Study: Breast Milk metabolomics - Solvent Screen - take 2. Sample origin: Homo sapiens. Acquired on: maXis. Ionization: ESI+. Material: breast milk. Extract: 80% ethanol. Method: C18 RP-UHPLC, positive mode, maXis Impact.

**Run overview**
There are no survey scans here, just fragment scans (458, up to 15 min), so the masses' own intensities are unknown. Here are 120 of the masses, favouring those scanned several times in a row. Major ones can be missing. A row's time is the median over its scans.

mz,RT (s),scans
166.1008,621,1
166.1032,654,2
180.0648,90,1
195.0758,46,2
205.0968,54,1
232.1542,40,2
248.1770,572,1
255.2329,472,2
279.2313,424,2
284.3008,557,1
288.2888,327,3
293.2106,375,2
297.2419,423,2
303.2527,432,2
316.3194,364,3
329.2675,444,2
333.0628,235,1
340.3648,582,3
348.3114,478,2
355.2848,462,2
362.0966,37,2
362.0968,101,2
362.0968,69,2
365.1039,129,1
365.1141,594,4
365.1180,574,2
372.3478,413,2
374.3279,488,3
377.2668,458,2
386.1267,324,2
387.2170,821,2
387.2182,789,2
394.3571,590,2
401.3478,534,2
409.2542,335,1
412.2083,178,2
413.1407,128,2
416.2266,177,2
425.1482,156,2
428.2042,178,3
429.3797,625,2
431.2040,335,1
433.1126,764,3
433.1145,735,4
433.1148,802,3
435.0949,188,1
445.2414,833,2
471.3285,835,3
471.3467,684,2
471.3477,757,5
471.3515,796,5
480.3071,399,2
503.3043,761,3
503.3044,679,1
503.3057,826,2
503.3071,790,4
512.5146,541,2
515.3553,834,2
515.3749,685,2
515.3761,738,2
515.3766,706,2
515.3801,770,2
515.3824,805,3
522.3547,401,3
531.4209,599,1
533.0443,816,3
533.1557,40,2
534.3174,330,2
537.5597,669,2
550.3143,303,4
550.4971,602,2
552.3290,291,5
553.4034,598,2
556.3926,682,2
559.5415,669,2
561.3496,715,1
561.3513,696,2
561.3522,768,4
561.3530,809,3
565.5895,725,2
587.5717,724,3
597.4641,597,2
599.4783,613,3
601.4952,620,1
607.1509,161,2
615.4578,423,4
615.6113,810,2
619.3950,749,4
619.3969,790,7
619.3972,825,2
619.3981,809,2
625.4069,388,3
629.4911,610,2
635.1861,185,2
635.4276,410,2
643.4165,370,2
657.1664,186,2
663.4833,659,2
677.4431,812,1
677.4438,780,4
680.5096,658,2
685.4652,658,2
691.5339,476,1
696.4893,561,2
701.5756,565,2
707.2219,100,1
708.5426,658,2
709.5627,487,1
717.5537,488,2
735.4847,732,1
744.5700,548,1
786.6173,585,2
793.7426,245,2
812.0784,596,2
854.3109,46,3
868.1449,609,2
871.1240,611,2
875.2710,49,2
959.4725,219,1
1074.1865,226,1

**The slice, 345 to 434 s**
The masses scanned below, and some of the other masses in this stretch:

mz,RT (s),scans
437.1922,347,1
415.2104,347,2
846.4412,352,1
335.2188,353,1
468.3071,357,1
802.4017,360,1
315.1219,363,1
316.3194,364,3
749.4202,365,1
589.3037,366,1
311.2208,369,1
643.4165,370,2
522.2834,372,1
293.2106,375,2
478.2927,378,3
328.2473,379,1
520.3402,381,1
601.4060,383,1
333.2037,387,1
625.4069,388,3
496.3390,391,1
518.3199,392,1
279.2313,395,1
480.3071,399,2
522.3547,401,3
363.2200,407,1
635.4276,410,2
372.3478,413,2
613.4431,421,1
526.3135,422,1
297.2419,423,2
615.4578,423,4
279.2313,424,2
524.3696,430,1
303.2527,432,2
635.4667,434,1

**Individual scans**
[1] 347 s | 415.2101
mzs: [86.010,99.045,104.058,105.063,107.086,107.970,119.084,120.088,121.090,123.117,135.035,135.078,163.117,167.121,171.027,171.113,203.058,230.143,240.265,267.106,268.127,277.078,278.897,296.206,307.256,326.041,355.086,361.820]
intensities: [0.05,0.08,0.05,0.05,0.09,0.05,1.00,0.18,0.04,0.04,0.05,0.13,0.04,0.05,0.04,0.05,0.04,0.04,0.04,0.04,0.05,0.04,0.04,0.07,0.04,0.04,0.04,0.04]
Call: Ion C22H32NaO6+, likely [M+Na]+ of C22H32O6; structure open.
Structure candidates for C22H32O6 [M+Na]+, most likely first: CC(=O)OC1(C)C(OC(=O)C2(C)OC2C)CCC2(C)CC(=O)C(=C(C)C)CC21: 0.45 | something else: 0.55
Assigned peaks: 99.045: C5H7O2+ | 107.086: C8H11+ | 123.117: C9H15+ | 135.078: C7H12NaO+

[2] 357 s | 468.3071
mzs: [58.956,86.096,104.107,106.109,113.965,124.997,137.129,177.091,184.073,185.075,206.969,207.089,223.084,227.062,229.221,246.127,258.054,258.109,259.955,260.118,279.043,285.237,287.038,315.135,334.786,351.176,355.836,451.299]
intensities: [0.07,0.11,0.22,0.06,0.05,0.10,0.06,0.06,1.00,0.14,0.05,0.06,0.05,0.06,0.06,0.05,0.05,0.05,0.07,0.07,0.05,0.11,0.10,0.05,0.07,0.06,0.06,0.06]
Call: Level 3: LPC 14:0 | C22H46NO7P | [M+H]+.
Assigned peaks: 86.096: C5H12N+ | 104.107: C5H14NO+ | 177.091: C11H13O2+ | 184.073: C5H15NO4P+ | 258.109: C8H21NO6P+

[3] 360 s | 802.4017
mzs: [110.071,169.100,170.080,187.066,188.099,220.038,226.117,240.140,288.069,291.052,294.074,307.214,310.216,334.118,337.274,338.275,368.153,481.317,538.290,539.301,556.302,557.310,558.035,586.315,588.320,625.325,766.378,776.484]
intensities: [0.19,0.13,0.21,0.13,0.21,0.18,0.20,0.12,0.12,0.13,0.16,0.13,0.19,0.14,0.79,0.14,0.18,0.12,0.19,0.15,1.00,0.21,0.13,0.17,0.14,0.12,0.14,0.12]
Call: Mass differences fit 2 H2O to 766.378. No confident formula. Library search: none.

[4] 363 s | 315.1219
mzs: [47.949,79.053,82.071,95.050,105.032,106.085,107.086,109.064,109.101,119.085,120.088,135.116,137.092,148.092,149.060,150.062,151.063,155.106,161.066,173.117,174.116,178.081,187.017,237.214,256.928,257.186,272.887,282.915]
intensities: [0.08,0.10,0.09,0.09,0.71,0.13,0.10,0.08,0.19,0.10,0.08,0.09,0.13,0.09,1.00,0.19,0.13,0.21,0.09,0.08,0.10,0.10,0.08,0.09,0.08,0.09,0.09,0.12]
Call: Tentatively Diethylene glycol dibenzoate, O=C(OCCOCCOC(=O)c1ccccc1)c1ccccc1 (C18H18O5, [M+H]+).
Structure candidates for C18H18O5 [M+H]+, most likely first: Diethylene glycol dibenzoate, O=C(OCCOCCOC(=O)c1ccccc1)c1ccccc1: 0.63 | something else: 0.37
Assigned peaks: 79.053: C6H7+ | 95.050: C6H7O+ | 105.032: C7H5O+ | 107.086: C8H11+ | 109.064: C7H9O+ | 109.101: C8H13+ | 119.085: C9H11+ | 135.116: C10H15+ | 149.060: C9H9O2+

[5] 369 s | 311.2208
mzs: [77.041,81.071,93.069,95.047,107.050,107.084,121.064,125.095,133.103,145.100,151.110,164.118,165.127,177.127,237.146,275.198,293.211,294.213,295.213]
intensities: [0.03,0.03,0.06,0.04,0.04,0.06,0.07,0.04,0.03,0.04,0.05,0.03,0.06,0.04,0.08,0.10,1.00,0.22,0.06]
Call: The ion is C18H31O4+.
Assigned peaks: 93.069: C7H9+ | 107.050: C7H7O+ | 107.084: C8H11+ | 121.064: C8H9O+ | 125.095: C8H13O+ | 165.127: C11H17O+ | 237.146: C14H21O3+ | 275.198: C18H27O2+ | 293.211: C18H29O3+

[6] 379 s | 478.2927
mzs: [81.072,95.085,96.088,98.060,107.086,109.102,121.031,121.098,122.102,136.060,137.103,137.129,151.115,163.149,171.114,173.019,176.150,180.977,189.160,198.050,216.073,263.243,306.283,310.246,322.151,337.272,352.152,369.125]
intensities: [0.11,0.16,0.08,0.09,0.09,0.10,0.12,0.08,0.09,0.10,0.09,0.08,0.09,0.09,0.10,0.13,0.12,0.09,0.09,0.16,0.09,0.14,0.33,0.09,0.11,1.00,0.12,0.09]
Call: Lipid: LPE 18:2 (C23H44NO7P, [M+H]+).
Assigned peaks: 95.085: C7H11+ | 98.060: C5H8NO+ | 107.086: C8H11+ | 109.102: C8H13+ | 136.060: C4H10NO4+ | 163.149: C12H19+ | 173.019: C3H10O6P+ | 198.050: C5H13NO5P+ | 337.272: C21H37O3+ | 352.152: C14H27NO7P+

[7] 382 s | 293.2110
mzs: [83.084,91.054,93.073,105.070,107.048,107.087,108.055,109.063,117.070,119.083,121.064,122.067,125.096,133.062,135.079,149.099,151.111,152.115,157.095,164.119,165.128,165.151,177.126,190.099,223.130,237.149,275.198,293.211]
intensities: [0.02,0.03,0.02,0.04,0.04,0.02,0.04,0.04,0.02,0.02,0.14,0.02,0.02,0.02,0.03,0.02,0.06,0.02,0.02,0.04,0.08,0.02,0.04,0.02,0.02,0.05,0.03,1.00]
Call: Tentative composition C18H29O3+.
Assigned peaks: 83.084: C6H11+ | 91.054: C7H7+ | 105.070: C8H9+ | 107.048: C7H7O+ | 107.087: C8H11+ | 109.063: C7H9O+ | 117.070: C9H9+ | 121.064: C8H9O+ | 125.096: C8H13O+ | 135.079: C9H11O+ | 151.111: C10H15O+ | 165.128: C11H17O+ | 177.126: C12H17O+ | 237.149: C14H21O3+ | 275.198: C18H27O2+ | 293.211: precursor

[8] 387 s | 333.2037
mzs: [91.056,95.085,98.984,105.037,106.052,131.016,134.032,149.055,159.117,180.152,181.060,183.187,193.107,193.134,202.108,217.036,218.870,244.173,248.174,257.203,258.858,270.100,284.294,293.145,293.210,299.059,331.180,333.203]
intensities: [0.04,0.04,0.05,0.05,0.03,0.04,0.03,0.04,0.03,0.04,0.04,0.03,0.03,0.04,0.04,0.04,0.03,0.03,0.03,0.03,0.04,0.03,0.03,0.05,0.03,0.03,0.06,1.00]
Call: Tentative composition C18H30NaO4+. Another ion of the same compound would help confirm this.

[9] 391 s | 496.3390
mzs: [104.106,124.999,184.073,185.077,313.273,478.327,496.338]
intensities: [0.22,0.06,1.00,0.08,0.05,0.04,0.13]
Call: Lipid: LPC 16:0 (C24H50NO7P, [M+H]+).
Assigned peaks: 104.106: C5H14NO+ | 124.999: C2H6O4P+ | 184.073: C5H15NO4P+ | 313.273: C19H37O3+ | 478.327: C24H49NO6P+ | 496.338: precursor

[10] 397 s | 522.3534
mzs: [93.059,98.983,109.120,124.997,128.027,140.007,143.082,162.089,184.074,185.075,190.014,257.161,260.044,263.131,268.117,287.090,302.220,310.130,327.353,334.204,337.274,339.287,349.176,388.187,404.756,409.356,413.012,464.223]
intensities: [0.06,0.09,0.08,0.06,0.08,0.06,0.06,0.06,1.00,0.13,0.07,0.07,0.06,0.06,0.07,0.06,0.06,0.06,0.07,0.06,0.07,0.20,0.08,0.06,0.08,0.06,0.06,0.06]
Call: Tentative composition C26H53NO7P+. Class: Glycerophospholipids.
Assigned peaks: 98.983: H4O4P+ | 337.274: C21H37O3+ | 339.287: C21H39O3+ | 349.176: C16H30O6P+

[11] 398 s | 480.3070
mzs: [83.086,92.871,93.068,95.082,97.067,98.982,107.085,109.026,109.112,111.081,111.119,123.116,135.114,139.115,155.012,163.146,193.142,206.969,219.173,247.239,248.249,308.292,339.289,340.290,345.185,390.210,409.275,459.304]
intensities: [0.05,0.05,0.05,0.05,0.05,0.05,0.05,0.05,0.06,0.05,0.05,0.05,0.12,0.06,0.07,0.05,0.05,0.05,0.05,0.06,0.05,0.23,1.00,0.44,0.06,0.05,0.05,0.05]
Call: LPE 18:1, C23H46NO7P, [M+H]+; lysophosphatidylethanolamine by its class-specific fragments. Double-bond position and branching are not determined.
Assigned peaks: 83.086: C6H11+ | 93.068: C7H9+ | 107.085: C8H11+ | 109.026: C6H5O2+ | 111.081: C7H11O+ | 111.119: C8H15+ | 123.116: C9H15+ | 163.146: C12H19+ | 193.142: C9H21O4+ | 219.173: C15H23O+ | 308.292: C20H38NO+ | 339.289: C21H39O3+

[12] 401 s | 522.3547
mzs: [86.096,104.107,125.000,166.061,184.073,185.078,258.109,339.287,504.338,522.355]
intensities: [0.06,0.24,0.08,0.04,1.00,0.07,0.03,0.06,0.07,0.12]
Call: Fragments are those of a lysophosphatidylcholine. Mass fits LPC 18:1, C26H52NO7P, as [M+H]+.
Assigned peaks: 86.096: C5H12N+ | 104.107: C5H14NO+ | 125.000: C2H6O4P+ | 184.073: C5H15NO4P+ | 339.287: C21H39O3+ | 522.355: precursor

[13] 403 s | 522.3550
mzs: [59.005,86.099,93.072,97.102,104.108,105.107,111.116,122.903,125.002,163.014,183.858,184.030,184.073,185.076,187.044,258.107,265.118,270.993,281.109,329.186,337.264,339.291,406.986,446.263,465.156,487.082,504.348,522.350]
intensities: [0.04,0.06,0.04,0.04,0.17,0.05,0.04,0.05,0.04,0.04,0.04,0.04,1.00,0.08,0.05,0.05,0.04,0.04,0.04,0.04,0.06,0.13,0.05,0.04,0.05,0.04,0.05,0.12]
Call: Fragments are those of a lysophosphatidylcholine. Mass fits LPC 18:1, C26H52NO7P, as [M+H]+.
Assigned peaks: 97.102: C7H13+ | 104.108: C5H14NO+ | 111.116: C8H15+ | 163.014: C5H8O4P+ | 184.073: C5H15NO4P+ | 258.107: C8H21NO6P+ | 339.291: C21H39O3+ | 504.348: C26H51NO6P+ | 522.350: precursor

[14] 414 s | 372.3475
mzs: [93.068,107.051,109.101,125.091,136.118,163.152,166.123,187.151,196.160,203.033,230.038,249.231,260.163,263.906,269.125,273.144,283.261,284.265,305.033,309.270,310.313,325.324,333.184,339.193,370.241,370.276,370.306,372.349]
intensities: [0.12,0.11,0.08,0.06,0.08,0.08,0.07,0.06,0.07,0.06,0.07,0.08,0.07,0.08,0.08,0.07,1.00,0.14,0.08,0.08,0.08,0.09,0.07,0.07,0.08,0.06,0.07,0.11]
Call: Tentative composition C22H46NO3+.
Assigned peaks: 93.068: C7H9+ | 109.101: C8H13+ | 166.123: C10H16NO+ | 283.261: C18H35O2+ | 310.313: C20H40NO+ | 372.349: precursor

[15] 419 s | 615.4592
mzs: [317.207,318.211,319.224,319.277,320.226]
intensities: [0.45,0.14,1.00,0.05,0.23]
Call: The ion is C36H64NaO6+.
Assigned peaks: 317.207: C18H30NaO3+

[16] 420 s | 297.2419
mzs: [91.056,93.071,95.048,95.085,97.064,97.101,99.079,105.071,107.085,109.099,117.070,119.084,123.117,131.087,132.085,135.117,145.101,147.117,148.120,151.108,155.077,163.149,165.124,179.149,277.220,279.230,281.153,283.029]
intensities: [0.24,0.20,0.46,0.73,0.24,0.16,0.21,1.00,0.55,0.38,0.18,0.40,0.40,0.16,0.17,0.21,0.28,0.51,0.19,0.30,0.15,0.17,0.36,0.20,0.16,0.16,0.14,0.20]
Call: The ion is C18H33O3+.
Assigned peaks: 91.056: C7H7+ | 93.071: C7H9+ | 95.048: C6H7O+ | 95.085: C7H11+ | 97.064: C6H9O+ | 97.101: C7H13+ | 99.079: C6H11O+ | 105.071: C8H9+ | 107.085: C8H11+ | 117.070: C9H9+ | 119.084: C9H11+ | 123.117: C9H15+ | 131.087: C10H11+ | 135.117: C10H15+ | 145.101: C11H13+ | 147.117: C11H15+ | 163.149: C12H19+ | 279.230: C18H31O2+

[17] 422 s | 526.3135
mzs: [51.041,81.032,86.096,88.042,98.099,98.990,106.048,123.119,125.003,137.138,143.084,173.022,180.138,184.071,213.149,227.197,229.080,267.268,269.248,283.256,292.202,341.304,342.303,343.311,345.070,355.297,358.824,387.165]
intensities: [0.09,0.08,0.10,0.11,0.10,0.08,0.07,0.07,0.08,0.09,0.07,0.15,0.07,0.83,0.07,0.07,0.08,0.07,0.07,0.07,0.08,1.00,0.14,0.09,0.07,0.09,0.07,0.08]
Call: Tentatively the lipid LPS 18:0 (C24H48NO9P, [M+H]+).
Assigned peaks: 81.032: C5H5O+ | 86.096: C5H12N+ | 143.084: C11H11+ | 180.138: C11H18NO+ | 213.149: C12H21O3+ | 267.268: C18H35O+ | 269.248: C17H33O2+ | 292.202: C14H31NO3P+ | 341.304: C21H41O3+

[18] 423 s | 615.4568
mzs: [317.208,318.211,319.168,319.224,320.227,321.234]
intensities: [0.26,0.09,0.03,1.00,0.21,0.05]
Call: The ion is C36H64NaO6+.

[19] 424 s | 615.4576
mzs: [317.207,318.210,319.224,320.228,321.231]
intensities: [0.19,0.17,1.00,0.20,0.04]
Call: The ion is C36H64NaO6+.
Assigned peaks: 317.207: C18H30NaO3+

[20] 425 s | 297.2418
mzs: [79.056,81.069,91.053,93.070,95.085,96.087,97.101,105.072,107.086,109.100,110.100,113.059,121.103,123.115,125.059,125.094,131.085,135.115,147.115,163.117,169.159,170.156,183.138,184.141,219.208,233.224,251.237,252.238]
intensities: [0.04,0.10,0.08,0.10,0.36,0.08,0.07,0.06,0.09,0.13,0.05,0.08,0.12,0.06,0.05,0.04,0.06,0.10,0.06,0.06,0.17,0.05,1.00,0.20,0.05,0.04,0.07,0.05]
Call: Ion C18H33O3+, likely [M+H]+ of C18H32O3; structure open.
Assigned peaks: 81.069: C6H9+ | 91.053: C7H7+ | 93.070: C7H9+ | 95.085: C7H11+ | 97.101: C7H13+ | 107.086: C8H11+ | 109.100: C8H13+ | 113.059: C6H9O2+ | 121.103: C9H13+ | 123.115: C9H15+ | 125.059: C7H9O2+ | 125.094: C8H13O+ | 131.085: C10H11+ | 147.115: C11H15+ | 169.159: C11H21O+ | 183.138: C11H19O2+ | 219.208: C16H27+ | 233.224: C17H29+ | 251.237: C17H31O+

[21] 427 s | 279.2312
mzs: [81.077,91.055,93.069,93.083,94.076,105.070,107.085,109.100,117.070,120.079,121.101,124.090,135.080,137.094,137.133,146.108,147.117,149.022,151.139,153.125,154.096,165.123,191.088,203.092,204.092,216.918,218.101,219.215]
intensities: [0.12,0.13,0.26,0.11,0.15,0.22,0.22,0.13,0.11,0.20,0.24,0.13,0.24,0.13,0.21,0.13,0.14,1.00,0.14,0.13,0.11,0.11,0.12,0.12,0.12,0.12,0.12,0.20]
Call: By mass alone: 147.117 C11H15+, 137.133 C10H17+. No confident formula. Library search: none.

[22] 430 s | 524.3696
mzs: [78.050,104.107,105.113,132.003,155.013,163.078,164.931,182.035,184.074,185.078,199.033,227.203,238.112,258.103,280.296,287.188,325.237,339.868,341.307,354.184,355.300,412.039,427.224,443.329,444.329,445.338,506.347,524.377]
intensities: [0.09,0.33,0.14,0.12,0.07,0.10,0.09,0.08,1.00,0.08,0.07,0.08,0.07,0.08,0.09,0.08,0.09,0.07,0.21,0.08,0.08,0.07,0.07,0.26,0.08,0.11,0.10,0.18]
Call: Lipid: LPC 18:0 (C26H54NO7P, [M+H]+).
Assigned peaks: 104.107: C5H14NO+ | 227.203: C14H27O2+ | 280.296: C19H38N+ | 341.307: C21H41O3+ | 355.300: C25H39O+ | 443.329: C25H48O4P+ | 524.377: precursor

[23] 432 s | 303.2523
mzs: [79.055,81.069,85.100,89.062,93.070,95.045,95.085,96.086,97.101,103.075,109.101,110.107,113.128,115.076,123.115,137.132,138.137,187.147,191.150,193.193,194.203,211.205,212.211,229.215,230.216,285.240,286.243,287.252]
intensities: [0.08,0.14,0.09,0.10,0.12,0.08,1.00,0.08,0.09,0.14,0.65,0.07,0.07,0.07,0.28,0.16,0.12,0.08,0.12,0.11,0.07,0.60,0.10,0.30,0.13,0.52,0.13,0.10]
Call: Ion C17H35O4+, likely [M+H]+ of C17H34O4; structure open.
Assigned peaks: 79.055: C6H7+ | 81.069: C6H9+ | 85.100: C6H13+ | 93.070: C7H9+ | 95.085: C7H11+ | 97.101: C7H13+ | 103.075: C5H11O2+ | 109.101: C8H13+ | 115.076: C6H11O2+ | 123.115: C9H15+ | 137.132: C10H17+ | 187.147: C14H19+ | 211.205: C14H27O+ | 229.215: C14H29O2+ | 285.240: C17H33O3+

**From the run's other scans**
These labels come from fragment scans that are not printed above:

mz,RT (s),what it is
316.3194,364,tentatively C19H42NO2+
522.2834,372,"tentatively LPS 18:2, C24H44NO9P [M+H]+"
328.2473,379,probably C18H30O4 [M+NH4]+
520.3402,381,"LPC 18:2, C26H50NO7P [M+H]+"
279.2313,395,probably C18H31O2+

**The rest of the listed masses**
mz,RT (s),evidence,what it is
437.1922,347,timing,probably [M+2Na-H]+ of the molecule that gives 415.2104 (C22H32O6)
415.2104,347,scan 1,probably C22H32O6 [M+Na]+
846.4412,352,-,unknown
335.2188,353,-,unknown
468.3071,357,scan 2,"LPC 14:0, C22H46NO7P [M+H]+"
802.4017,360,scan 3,unknown
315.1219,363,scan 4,"tentatively Diethylene glycol dibenzoate, C18H18O5 [M+H]+, usually a lab contaminant"
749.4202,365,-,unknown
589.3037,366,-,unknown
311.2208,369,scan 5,C18H31O4+
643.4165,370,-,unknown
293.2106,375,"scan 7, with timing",probably [M+H-H2O]+ of the molecule that gives 328.2473 (C18H30O4)
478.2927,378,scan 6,"LPE 18:2, C23H44NO7P [M+H]+"
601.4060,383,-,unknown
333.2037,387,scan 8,tentatively C18H30NaO4+
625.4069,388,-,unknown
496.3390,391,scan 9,"LPC 16:0, C24H50NO7P [M+H]+"
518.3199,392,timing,probably [M+Na]+ of the molecule that gives 496.3390 (LPC 16:0)
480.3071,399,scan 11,"LPE 18:1, C23H46NO7P [M+H]+"
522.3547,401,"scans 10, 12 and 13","LPC 18:1, C26H52NO7P [M+H]+"
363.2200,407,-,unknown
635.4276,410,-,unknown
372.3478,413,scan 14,tentatively C22H46NO3+
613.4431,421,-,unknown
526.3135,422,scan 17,"tentatively LPS 18:0, C24H48NO9P [M+H]+"
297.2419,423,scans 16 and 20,probably C18H32O3 [M+H]+
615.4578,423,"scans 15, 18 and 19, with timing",probably [2M+Na]+ of the molecule that gives 297.2419 (C18H32O3)
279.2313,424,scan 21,unknown
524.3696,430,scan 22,"LPC 18:0, C26H54NO7P [M+H]+"
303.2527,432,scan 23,probably C17H34O4 [M+H]+
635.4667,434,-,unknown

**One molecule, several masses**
- At 347 s, 2 masses probably come from one molecule, C22H32O6: 415.2104 [M+Na]+ and 437.1922 [M+2Na-H]+.
- At 379 s, 2 masses probably come from one molecule, C18H30O4: 328.2473 [M+NH4]+ and 293.2106 [M+H-H2O]+.
- At 391 s, 2 masses probably come from one molecule, LPC 16:0 (C24H50NO7P): 496.3390 [M+H]+ and 518.3199 [M+Na]+.
- At 423 s, 2 masses probably come from one molecule, C18H32O3: 297.2419 [M+H]+ and 615.4578 [2M+Na]+.